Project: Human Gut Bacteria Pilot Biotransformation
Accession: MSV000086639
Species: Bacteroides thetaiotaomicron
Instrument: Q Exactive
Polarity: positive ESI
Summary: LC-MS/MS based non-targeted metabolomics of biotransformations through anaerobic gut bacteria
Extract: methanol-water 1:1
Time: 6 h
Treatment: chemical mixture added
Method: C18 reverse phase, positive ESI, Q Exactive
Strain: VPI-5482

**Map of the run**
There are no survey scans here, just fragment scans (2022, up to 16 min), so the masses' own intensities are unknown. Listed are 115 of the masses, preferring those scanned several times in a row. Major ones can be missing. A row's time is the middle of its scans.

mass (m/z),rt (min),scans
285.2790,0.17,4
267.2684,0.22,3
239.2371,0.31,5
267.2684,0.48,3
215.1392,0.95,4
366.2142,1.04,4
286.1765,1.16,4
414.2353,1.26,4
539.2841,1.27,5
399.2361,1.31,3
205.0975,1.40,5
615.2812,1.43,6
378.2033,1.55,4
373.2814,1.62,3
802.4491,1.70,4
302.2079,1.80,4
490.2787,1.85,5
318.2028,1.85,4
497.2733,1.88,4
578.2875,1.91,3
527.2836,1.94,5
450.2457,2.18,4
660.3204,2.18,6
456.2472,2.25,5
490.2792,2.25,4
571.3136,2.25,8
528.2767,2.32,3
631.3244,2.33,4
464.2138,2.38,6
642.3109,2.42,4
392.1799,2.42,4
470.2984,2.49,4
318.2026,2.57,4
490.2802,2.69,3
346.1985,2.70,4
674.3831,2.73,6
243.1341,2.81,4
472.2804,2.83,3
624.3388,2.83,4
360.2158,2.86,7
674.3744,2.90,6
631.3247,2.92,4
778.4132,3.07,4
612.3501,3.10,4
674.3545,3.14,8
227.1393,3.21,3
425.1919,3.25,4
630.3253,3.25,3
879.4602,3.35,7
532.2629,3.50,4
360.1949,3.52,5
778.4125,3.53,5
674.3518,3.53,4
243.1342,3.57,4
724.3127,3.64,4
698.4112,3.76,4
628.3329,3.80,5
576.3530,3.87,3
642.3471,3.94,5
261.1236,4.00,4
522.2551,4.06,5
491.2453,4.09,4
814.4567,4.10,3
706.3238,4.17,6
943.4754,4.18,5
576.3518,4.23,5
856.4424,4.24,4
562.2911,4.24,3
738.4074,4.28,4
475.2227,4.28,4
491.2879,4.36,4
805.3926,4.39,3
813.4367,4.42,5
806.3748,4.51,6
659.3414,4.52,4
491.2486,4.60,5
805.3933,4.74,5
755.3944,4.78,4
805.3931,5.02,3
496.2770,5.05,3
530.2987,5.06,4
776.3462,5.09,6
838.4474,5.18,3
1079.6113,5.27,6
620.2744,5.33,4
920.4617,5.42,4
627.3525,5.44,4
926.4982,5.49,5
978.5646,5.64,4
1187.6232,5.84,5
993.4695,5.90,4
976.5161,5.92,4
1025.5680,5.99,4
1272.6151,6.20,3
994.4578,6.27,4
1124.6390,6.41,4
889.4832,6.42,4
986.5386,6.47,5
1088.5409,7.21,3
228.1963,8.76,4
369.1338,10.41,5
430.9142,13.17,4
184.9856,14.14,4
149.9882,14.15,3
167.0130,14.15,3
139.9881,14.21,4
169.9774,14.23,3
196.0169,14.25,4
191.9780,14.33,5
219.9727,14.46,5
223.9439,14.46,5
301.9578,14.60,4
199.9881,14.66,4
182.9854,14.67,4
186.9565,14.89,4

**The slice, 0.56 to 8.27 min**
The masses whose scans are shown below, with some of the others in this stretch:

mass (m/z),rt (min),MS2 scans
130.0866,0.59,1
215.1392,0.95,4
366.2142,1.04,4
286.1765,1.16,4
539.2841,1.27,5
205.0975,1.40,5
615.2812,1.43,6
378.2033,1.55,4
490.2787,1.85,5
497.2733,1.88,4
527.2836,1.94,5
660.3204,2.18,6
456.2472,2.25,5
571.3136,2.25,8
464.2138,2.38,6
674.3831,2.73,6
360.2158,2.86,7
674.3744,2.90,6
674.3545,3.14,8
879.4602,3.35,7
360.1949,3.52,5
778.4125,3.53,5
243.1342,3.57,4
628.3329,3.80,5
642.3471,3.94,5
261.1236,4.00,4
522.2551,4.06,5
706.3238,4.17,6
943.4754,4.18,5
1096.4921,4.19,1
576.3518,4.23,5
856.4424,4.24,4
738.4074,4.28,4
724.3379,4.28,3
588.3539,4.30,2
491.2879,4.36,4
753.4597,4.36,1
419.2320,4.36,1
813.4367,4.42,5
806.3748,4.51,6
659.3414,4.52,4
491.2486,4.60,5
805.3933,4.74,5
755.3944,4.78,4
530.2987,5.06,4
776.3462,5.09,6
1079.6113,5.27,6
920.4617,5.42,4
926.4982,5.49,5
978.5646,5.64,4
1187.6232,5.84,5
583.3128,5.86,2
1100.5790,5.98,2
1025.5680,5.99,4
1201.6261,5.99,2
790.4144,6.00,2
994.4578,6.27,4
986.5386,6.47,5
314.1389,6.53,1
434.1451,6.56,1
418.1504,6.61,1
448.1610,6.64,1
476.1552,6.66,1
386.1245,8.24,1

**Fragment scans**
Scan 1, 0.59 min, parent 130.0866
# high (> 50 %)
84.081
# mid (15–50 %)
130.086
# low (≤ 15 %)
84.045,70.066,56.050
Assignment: Ion formula C6H12NO2+; adduct and structure open. Possibly formed in the source.
Peak formulas, by exact mass: m/z 84.045 C4H6NO+ | m/z 84.081 C5H10N+ | m/z 130.086 C6H12NO2+ precursor

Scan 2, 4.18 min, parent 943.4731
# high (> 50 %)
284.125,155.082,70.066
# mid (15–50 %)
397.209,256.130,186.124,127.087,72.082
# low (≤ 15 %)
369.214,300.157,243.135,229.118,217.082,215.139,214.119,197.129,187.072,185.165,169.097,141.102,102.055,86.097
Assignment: Tentative composition C40H67N10O16+.
Peak formulas, by exact mass: m/z 70.066 C4H8N+ | m/z 72.082 C4H10N+ | m/z 86.097 C5H12N+ | m/z 102.055 C4H8NO2+ | m/z 127.087 C6H11N2O+ | m/z 141.102 C7H13N2O+ | m/z 155.082 C7H11N2O2+ | m/z 169.097 C8H13N2O2+ | m/z 185.165 C10H21N2O+ | m/z 186.124 C8H16N3O2+ | m/z 187.072 C7H11N2O4+ | m/z 197.129 C10H17N2O2+ | m/z 214.119 C9H16N3O3+ | m/z 217.082 C8H13N2O5+ | m/z 229.118 C10H17N2O4+ | m/z 256.130 C11H18N3O4+ | m/z 284.125 C12H18N3O5+

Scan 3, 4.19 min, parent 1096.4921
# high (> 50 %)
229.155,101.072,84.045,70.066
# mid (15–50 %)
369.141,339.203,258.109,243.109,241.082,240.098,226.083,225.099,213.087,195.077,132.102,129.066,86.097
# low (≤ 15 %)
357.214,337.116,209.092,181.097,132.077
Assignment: Small ions: 132.102 C6H14NO2+, 129.066 C5H9N2O2+, 101.072 C4H9N2O+, 86.097 C5H12N+, 84.045 C4H6NO+, 70.066 C4H8N+. Commonly read as 86.097 (leucine or isoleucine immonium), 84.045 (glutamate or glutamine fragment), 70.066 (proline immonium), though other structures fit. No formula scored well. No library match.

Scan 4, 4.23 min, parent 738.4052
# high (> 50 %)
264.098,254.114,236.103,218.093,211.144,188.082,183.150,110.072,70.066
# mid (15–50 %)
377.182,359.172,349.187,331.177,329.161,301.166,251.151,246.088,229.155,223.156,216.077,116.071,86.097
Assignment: Small ions: 116.071 C5H10NO2+, 110.072 C5H8N3+, 86.097 C5H12N+, 70.066 C4H8N+. Commonly read as 110.072 (histidine immonium), 86.097 (leucine or isoleucine immonium), 70.066 (proline immonium), though other structures fit. No formula scored well. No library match.

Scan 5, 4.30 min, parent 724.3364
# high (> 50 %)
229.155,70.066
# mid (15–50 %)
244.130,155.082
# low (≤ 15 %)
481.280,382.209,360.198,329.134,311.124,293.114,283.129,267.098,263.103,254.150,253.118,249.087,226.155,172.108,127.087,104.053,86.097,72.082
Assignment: Tentative composition C32H50N7O10S+. This ion alone may not settle the call.
Peak formulas, by exact mass: m/z 70.066 C4H8N+ | m/z 72.082 C4H10N+ | m/z 86.097 C5H12N+ | m/z 104.053 C4H10NS+ | m/z 127.087 C6H11N2O+ | m/z 155.082 C7H11N2O2+ | m/z 172.108 C7H14N3O2+ | m/z 226.155 C11H20N3O2+ | m/z 229.155 C11H21N2O3+ | m/z 244.130 C10H18N3O4+ | m/z 249.087 C12H13N2O4+ | m/z 253.118 C12H17N2O4+ | m/z 254.150 C12H20N3O3+ | m/z 263.103 C13H15N2O4+ | m/z 267.098 C12H15N2O5+ | m/z 283.129 C13H19N2O5+ | m/z 311.124 C14H19N2O6+

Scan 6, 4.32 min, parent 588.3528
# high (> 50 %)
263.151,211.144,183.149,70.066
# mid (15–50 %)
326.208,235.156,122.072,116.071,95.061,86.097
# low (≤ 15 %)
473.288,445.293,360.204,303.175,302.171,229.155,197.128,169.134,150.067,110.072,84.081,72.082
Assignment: Tentative composition C29H46N7O6+. A better scan would help confirm this.
Peak formulas, by exact mass: m/z 70.066 C4H8N+ | m/z 86.097 C5H12N+ | m/z 95.061 C5H7N2+ | m/z 116.071 C5H10NO2+ | m/z 122.072 C6H8N3+ | m/z 150.067 C7H8N3O+ | m/z 169.134 C9H17N2O+ | m/z 183.149 C10H19N2O+ | m/z 211.144 C11H19N2O2+ | m/z 229.155 C11H21N2O3+ | m/z 235.156 C12H19N4O+ | m/z 326.208 C16H28N3O4+ | m/z 445.293 C23H37N6O3+ | m/z 473.288 C24H37N6O4+

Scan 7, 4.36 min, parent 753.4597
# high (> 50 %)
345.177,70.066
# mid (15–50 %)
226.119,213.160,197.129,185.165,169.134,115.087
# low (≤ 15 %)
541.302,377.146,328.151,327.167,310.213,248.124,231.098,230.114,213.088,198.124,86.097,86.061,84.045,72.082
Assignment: Small ions: 169.134 C9H17N2O+, 115.087 C5H11N2O+, 86.097 C5H12N+, 72.082 C4H10N+. No formula scored well. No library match.

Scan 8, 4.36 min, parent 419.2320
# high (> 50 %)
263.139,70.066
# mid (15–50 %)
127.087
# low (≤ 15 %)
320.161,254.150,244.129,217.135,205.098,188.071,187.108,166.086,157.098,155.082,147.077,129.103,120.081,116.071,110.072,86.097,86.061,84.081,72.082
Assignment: Tentative composition C18H35N4O5S+. This spectrum alone may not be enough to confirm it.
Peak formulas, by exact mass: m/z 70.066 C4H8N+ | m/z 72.082 C4H10N+ | m/z 86.097 C5H12N+ | m/z 120.081 C8H10N+ | m/z 127.087 C6H11N2O+ | m/z 155.082 C7H11N2O2+ | m/z 188.071 C11H10NO2+

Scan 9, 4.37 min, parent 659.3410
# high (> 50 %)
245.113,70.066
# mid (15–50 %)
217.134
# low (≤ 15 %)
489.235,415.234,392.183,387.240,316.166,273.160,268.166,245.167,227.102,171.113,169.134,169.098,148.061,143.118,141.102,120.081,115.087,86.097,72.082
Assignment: [M+H]+ of C32H46N6O9; probably CC(NC(=O)C(N)C(C)C)C(=O)N1CCCC1C(=O)NC(Cc1ccccc1)C(=O)N1CCCC1C(=O)NC(CCC(=O)O)C(=O)O or a near isomer. Likely class: Carboxylic acids and derivatives.
Peak formulas, by exact mass: m/z 70.066 C4H8N+ | m/z 72.082 C4H10N+ | m/z 120.081 C8H10N+ | m/z 171.113 C8H15N2O2+ | m/z 217.134 C13H17N2O+ | m/z 268.166 C13H22N3O3+

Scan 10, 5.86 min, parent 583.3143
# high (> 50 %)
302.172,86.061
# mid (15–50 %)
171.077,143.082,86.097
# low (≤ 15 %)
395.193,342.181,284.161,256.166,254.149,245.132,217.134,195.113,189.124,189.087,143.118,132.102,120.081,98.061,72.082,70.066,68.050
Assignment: Small ions: 171.077 C7H11N2O3+, 143.082 C6H11N2O2+, 120.081 C8H10N+, 86.097 C5H12N+, 86.061 C4H8NO+. Commonly read as 86.097 (leucine or isoleucine immonium), though other structures fit. No formula scored well. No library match.

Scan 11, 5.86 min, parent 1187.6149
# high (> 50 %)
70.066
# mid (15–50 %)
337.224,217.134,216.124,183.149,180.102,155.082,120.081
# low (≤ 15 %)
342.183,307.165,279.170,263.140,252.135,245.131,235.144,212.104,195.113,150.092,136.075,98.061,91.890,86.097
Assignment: Small ions: 155.082 C7H11N2O2+, 150.092 C9H12NO+, 120.081 C8H10N+, 98.061 C5H8NO+, 86.097 C5H12N+. Commonly read as 120.081 (phenylalanine immonium), though other structures fit. No formula scored well. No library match.

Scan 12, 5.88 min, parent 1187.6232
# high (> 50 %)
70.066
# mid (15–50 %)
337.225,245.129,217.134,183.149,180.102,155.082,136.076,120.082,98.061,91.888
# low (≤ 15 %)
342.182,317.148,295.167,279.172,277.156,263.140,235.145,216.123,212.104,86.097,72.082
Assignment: Small ions: 155.082 C7H11N2O2+, 136.076 C8H10NO+, 120.082 C8H10N+, 86.097 C5H12N+, 70.066 C4H8N+. Commonly read as 136.076 (tyrosine immonium), 120.082 (phenylalanine immonium), 70.066 (proline immonium), though other structures fit. No formula scored well. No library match.

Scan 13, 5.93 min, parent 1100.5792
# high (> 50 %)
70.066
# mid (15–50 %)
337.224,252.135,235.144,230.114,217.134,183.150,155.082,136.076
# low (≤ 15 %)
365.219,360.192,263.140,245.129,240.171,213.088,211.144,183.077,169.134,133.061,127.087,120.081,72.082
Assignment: [M+H]+ of C55H77N11O13; a weak lead is CCC(C)C(NC(=O)C1CCCN1C(=O)CNC(=O)C1CCCN1C(=O)C(Cc1ccccc1)NC(=O)C1CCCN1C(=O)C(Cc1ccc(O)cc1)NC(=O)C(N)C(C)C)C(=O)N1CCCC1C(=O)NC(CC(N)=O)C(=O)O or something close to it. Likely class: Carboxylic acids and derivatives.
Peak formulas, by exact mass: m/z 70.066 C4H8N+ | m/z 72.082 C4H10N+ | m/z 120.081 C8H10N+ | m/z 127.087 C6H11N2O+ | m/z 136.076 C8H10NO+ | m/z 155.082 C7H11N2O2+ | m/z 183.150 C10H19N2O+ | m/z 213.088 C9H13N2O4+ | m/z 217.134 C13H17N2O+ | m/z 230.114 C9H16N3O4+ | m/z 235.144 C13H19N2O2+ | m/z 240.171 C12H22N3O2+ | m/z 245.129 C14H17N2O2+ | m/z 252.135 C12H18N3O3+ | m/z 263.140 C14H19N2O3+

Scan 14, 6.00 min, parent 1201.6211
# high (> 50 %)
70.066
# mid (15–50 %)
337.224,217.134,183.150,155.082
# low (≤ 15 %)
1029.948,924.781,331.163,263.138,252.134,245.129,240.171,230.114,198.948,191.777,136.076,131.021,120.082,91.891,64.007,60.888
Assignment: [M+H]+ of C59H84N12O15; a weak lead is CCC(C)C(NC(=O)C1CCCN1C(=O)CNC(=O)C1CCCN1C(=O)C(Cc1ccccc1)NC(=O)C1CCCN1C(=O)C(N)Cc1ccc(O)cc1)C(=O)N1CCCC1C(=O)NC(CC(N)=O)C(=O)NC(CO)C(=O)NC(CC(C)C)C(=O)O or something close to it.
Peak formulas, by exact mass: m/z 70.066 C4H8N+ | m/z 120.082 C8H10N+ | m/z 136.076 C8H10NO+ | m/z 155.082 C7H11N2O2+ | m/z 183.150 C10H19N2O+ | m/z 217.134 C13H17N2O+ | m/z 230.114 C9H16N3O4+ | m/z 240.171 C12H22N3O2+ | m/z 245.129 C14H17N2O2+ | m/z 252.134 C10H16N6O2+• | m/z 331.163 C14H19N8O2+ | m/z 337.224 C17H29N4O3+

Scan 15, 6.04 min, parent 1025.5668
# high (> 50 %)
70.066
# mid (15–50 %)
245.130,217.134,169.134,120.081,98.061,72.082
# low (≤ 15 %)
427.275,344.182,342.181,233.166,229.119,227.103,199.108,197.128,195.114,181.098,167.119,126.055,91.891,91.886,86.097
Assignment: Tentative composition C50H77N10O13+.
Peak formulas, by exact mass: m/z 70.066 C4H8N+ | m/z 72.082 C4H10N+ | m/z 86.097 C5H12N+ | m/z 98.061 C5H8NO+ | m/z 120.081 C8H10N+ | m/z 126.055 C6H8NO2+ | m/z 167.119 C9H15N2O+ | m/z 169.134 C9H17N2O+ | m/z 195.114 C10H15N2O2+ | m/z 197.128 C10H17N2O2+ | m/z 199.108 C9H15N2O3+ | m/z 217.134 C13H17N2O+ | m/z 233.166 C14H21N2O+ | m/z 245.130 C14H17N2O2+ | m/z 342.181 C19H24N3O3+ | m/z 344.182 C15H26N3O6+

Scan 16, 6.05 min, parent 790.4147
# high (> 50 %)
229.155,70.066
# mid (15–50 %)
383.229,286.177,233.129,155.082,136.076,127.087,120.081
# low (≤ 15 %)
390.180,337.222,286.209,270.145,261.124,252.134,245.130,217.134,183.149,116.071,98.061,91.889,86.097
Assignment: [M+H]+ of C41H55N7O9; a weak lead is CCC(C)C(NC(=O)C1CCCN1C(=O)CNC(=O)C1CCCN1C(=O)C(Cc1ccccc1)NC(=O)C1CCCN1C(=O)C(N)Cc1ccc(O)cc1)C(=O)O or something close to it.
Peak formulas, by exact mass: m/z 70.066 C4H8N+ | m/z 86.097 C5H12N+ | m/z 120.081 C8H10N+ | m/z 127.087 C6H11N2O+ | m/z 136.076 C8H10NO+ | m/z 155.082 C7H11N2O2+ | m/z 183.149 C10H19N2O+ | m/z 217.134 C13H17N2O+ | m/z 229.155 C11H21N2O3+ | m/z 233.129 C13H17N2O2+ | m/z 245.130 C14H17N2O2+ | m/z 261.124 C14H17N2O3+ | m/z 286.177 C13H24N3O4+

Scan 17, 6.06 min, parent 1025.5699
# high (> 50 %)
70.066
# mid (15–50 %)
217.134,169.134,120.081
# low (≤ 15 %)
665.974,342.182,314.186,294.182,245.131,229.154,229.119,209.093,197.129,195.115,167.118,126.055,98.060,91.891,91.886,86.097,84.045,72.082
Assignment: Likely formula C50H76N10O13 ([M+H]+, ion C50H77N10O13+).
Peak formulas, by exact mass: m/z 70.066 C4H8N+ | m/z 72.082 C4H10N+ | m/z 84.045 C4H6NO+ | m/z 86.097 C5H12N+ | m/z 98.060 C5H8NO+ | m/z 120.081 C8H10N+ | m/z 126.055 C6H8NO2+ | m/z 167.118 C9H15N2O+ | m/z 169.134 C9H17N2O+ | m/z 197.129 C10H17N2O2+ | m/z 217.134 C13H17N2O+ | m/z 229.119 C10H17N2O4+ | m/z 294.182 C15H24N3O3+ | m/z 314.186 C18H24N3O2+ | m/z 342.182 C19H24N3O3+

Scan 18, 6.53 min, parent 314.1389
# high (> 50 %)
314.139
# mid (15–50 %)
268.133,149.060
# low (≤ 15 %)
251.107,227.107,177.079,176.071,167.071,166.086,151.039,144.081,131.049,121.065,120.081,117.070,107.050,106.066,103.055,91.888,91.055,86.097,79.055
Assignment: Ion formula C18H20NO4+; adduct and structure open. Likely class: Carboxylic acids and derivatives.
Peak formulas, by exact mass: m/z 103.055 C8H7+ | m/z 106.066 C7H8N+ | m/z 120.081 C8H10N+ | m/z 121.065 C8H9O+ | m/z 131.049 C9H7O+ | m/z 144.081 C10H10N+ | m/z 149.060 C9H9O2+ | m/z 166.086 C9H12NO2+ | m/z 167.071 C9H11O3+ | m/z 177.079 C10H11NO2+• | m/z 227.107 C15H15O2+ | m/z 251.107 C17H15O2+ | m/z 268.133 C17H18NO2+ | m/z 314.139 C18H20NO4+ precursor

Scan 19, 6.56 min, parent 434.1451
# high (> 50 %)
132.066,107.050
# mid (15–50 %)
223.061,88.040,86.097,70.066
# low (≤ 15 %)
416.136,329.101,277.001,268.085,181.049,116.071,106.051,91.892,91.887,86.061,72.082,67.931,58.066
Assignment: Tentative composition C21H24NO9+.
Peak formulas, by exact mass: m/z 58.066 C3H8N+ | m/z 70.066 C4H8N+ | m/z 72.082 C4H10N+ | m/z 86.061 C4H8NO+ | m/z 86.097 C5H12N+ | m/z 88.040 C3H6NO2+ | m/z 106.051 C3H8NO3+ | m/z 107.050 C7H7O+ | m/z 116.071 C5H10NO2+ | m/z 132.066 C5H10NO3+ | m/z 181.049 C9H9O4+ | m/z 223.061 C11H11O5+ | m/z 416.136 C21H22NO8+

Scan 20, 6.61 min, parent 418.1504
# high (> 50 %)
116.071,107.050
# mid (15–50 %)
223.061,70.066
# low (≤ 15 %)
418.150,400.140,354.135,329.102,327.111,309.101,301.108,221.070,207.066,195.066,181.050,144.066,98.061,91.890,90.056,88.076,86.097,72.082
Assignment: Ion formula C21H24NO8+; adduct and structure open.
Peak formulas, by exact mass: m/z 70.066 C4H8N+ | m/z 88.076 C4H10NO+ | m/z 107.050 C7H7O+ | m/z 116.071 C5H10NO2+ | m/z 181.050 C9H9O4+ | m/z 223.061 C11H11O5+ | m/z 329.102 C18H17O6+ | m/z 400.140 C21H22NO7+ | m/z 418.150 C21H24NO8+ precursor

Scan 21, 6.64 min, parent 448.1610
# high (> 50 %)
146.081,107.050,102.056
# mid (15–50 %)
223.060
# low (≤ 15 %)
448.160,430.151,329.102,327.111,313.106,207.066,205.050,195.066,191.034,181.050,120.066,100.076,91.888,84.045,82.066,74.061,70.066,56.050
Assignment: Ion formula C22H26NO9+; adduct and structure open.
Peak formulas, by exact mass: m/z 56.050 C3H6N+ | m/z 70.066 C4H8N+ | m/z 74.061 C3H8NO+ | m/z 100.076 C5H10NO+ | m/z 102.056 C4H8NO2+ | m/z 107.050 C7H7O+ | m/z 120.066 C4H10NO3+ | m/z 146.081 C6H12NO3+ | m/z 181.050 C9H9O4+ | m/z 191.034 C10H7O4+ | m/z 207.066 C11H11O4+ | m/z 223.060 C11H11O5+ | m/z 329.102 C18H17O6+ | m/z 430.151 C22H24NO8+ | m/z 448.160 C22H26NO9+ precursor

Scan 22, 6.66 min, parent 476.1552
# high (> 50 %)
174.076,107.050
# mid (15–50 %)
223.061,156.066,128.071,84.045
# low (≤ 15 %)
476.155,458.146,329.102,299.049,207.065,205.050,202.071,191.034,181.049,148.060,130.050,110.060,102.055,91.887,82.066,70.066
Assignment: The ion is best explained as C23H26NO10+.
Peak formulas, by exact mass: m/z 70.066 C4H8N+ | m/z 82.066 C5H8N+ | m/z 84.045 C4H6NO+ | m/z 102.055 C4H8NO2+ | m/z 107.050 C7H7O+ | m/z 110.060 C6H8NO+ | m/z 128.071 C6H10NO2+ | m/z 130.050 C5H8NO3+ | m/z 148.060 C5H10NO4+ | m/z 156.066 C7H10NO3+ | m/z 174.076 C7H12NO4+ | m/z 181.049 C9H9O4+ | m/z 191.034 C10H7O4+ | m/z 202.071 C8H12NO5+ | m/z 205.050 C11H9O4+ | m/z 223.061 C11H11O5+ | m/z 329.102 C18H17O6+ | m/z 458.146 C23H24NO9+ | m/z 476.155 C23H26NO10+ precursor

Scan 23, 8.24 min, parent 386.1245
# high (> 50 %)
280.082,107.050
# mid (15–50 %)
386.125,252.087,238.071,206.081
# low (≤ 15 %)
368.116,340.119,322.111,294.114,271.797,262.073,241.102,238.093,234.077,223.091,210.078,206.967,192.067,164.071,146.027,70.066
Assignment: Best formula C20H19NO7 as [M+H]+; not identified further.
Peak formulas, by exact mass: m/z 107.050 C7H7O+ | m/z 164.071 C9H10NO2+ | m/z 192.067 C10H10NO3+ | m/z 206.081 C11H12NO3+ | m/z 234.077 C12H12NO4+ | m/z 238.071 C11H12NO5+ | m/z 241.102 C19H13+ | m/z 252.087 C12H14NO5+ | m/z 280.082 C13H14NO6+ | m/z 294.114 C18H16NO3+ | m/z 340.119 C19H18NO5+ | m/z 386.125 C20H20NO7+ precursor

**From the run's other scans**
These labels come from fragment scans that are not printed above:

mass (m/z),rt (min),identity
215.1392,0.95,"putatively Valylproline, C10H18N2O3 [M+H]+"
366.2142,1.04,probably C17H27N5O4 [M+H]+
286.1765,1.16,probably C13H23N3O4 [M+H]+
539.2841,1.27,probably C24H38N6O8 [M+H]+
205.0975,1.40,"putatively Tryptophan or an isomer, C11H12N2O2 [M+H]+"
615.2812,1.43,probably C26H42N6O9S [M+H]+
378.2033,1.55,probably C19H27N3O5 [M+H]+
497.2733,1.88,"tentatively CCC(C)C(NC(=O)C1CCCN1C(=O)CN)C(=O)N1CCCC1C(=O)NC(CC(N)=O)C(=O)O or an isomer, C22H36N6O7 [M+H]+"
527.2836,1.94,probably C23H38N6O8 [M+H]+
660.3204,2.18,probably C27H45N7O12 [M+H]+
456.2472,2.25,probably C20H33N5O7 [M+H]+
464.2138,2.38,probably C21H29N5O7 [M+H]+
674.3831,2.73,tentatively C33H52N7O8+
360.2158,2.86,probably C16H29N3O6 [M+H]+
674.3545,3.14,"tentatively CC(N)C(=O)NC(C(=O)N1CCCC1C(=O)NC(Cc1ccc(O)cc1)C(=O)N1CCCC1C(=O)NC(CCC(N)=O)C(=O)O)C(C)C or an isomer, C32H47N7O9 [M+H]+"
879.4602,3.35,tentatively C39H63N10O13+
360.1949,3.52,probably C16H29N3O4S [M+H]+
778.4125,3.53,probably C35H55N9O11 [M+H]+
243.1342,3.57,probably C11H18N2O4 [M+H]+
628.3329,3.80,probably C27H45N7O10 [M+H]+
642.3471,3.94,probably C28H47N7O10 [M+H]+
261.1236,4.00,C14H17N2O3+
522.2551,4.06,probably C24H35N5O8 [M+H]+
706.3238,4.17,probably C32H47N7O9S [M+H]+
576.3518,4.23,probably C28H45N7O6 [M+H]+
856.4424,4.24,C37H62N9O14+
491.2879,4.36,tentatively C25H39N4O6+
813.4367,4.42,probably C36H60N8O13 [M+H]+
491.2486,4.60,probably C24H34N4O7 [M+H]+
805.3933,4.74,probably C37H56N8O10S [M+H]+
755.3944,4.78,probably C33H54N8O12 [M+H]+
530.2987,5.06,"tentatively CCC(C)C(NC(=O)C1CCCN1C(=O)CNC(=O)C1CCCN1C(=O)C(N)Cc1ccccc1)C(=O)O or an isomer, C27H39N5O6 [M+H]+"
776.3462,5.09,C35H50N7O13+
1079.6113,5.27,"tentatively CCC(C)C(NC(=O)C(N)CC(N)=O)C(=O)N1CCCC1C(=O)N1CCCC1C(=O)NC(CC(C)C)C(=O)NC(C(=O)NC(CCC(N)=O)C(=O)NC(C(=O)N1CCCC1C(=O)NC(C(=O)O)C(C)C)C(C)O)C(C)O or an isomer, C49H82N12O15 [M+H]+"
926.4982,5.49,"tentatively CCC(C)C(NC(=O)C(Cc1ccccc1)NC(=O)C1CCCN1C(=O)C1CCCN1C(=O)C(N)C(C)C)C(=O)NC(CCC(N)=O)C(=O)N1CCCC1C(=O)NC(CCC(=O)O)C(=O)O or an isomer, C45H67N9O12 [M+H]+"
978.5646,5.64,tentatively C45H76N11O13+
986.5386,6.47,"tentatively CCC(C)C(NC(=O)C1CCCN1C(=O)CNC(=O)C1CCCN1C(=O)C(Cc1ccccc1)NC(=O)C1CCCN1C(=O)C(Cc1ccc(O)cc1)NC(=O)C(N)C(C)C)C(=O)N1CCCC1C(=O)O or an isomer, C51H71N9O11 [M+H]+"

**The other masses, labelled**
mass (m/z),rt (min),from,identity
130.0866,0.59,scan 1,C6H12NO2+
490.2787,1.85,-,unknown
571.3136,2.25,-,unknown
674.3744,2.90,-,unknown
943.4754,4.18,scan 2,tentatively C40H67N10O16+
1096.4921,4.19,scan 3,unknown
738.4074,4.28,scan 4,unknown
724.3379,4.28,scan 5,tentatively C32H50N7O10S+
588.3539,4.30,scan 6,tentatively C29H46N7O6+
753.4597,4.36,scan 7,unknown
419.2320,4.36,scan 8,tentatively C18H35N4O5S+
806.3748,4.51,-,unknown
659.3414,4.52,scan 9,"likely CC(NC(=O)C(N)C(C)C)C(=O)N1CCCC1C(=O)NC(Cc1ccccc1)C(=O)N1CCCC1C(=O)NC(CCC(=O)O)C(=O)O or an isomer, C32H46N6O9 [M+H]+"
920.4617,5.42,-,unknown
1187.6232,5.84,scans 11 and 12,unknown
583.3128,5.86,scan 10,unknown
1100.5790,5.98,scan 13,"tentatively CCC(C)C(NC(=O)C1CCCN1C(=O)CNC(=O)C1CCCN1C(=O)C(Cc1ccccc1)NC(=O)C1CCCN1C(=O)C(Cc1ccc(O)cc1)NC(=O)C(N)C(C)C)C(=O)N1CCCC1C(=O)NC(CC(N)=O)C(=O)O or an isomer, C55H77N11O13 [M+H]+"
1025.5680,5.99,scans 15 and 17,probably C50H76N10O13 [M+H]+
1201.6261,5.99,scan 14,"tentatively CCC(C)C(NC(=O)C1CCCN1C(=O)CNC(=O)C1CCCN1C(=O)C(Cc1ccccc1)NC(=O)C1CCCN1C(=O)C(N)Cc1ccc(O)cc1)C(=O)N1CCCC1C(=O)NC(CC(N)=O)C(=O)NC(CO)C(=O)NC(CC(C)C)C(=O)O or an isomer, C59H84N12O15 [M+H]+"
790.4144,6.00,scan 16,"tentatively CCC(C)C(NC(=O)C1CCCN1C(=O)CNC(=O)C1CCCN1C(=O)C(Cc1ccccc1)NC(=O)C1CCCN1C(=O)C(N)Cc1ccc(O)cc1)C(=O)O or an isomer, C41H55N7O9 [M+H]+"
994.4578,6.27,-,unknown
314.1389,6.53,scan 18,C18H20NO4+
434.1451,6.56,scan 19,tentatively C21H24NO9+
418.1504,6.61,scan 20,C21H24NO8+
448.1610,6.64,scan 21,C22H26NO9+
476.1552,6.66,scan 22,C23H26NO10+
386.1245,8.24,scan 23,probably C20H19NO7 [M+H]+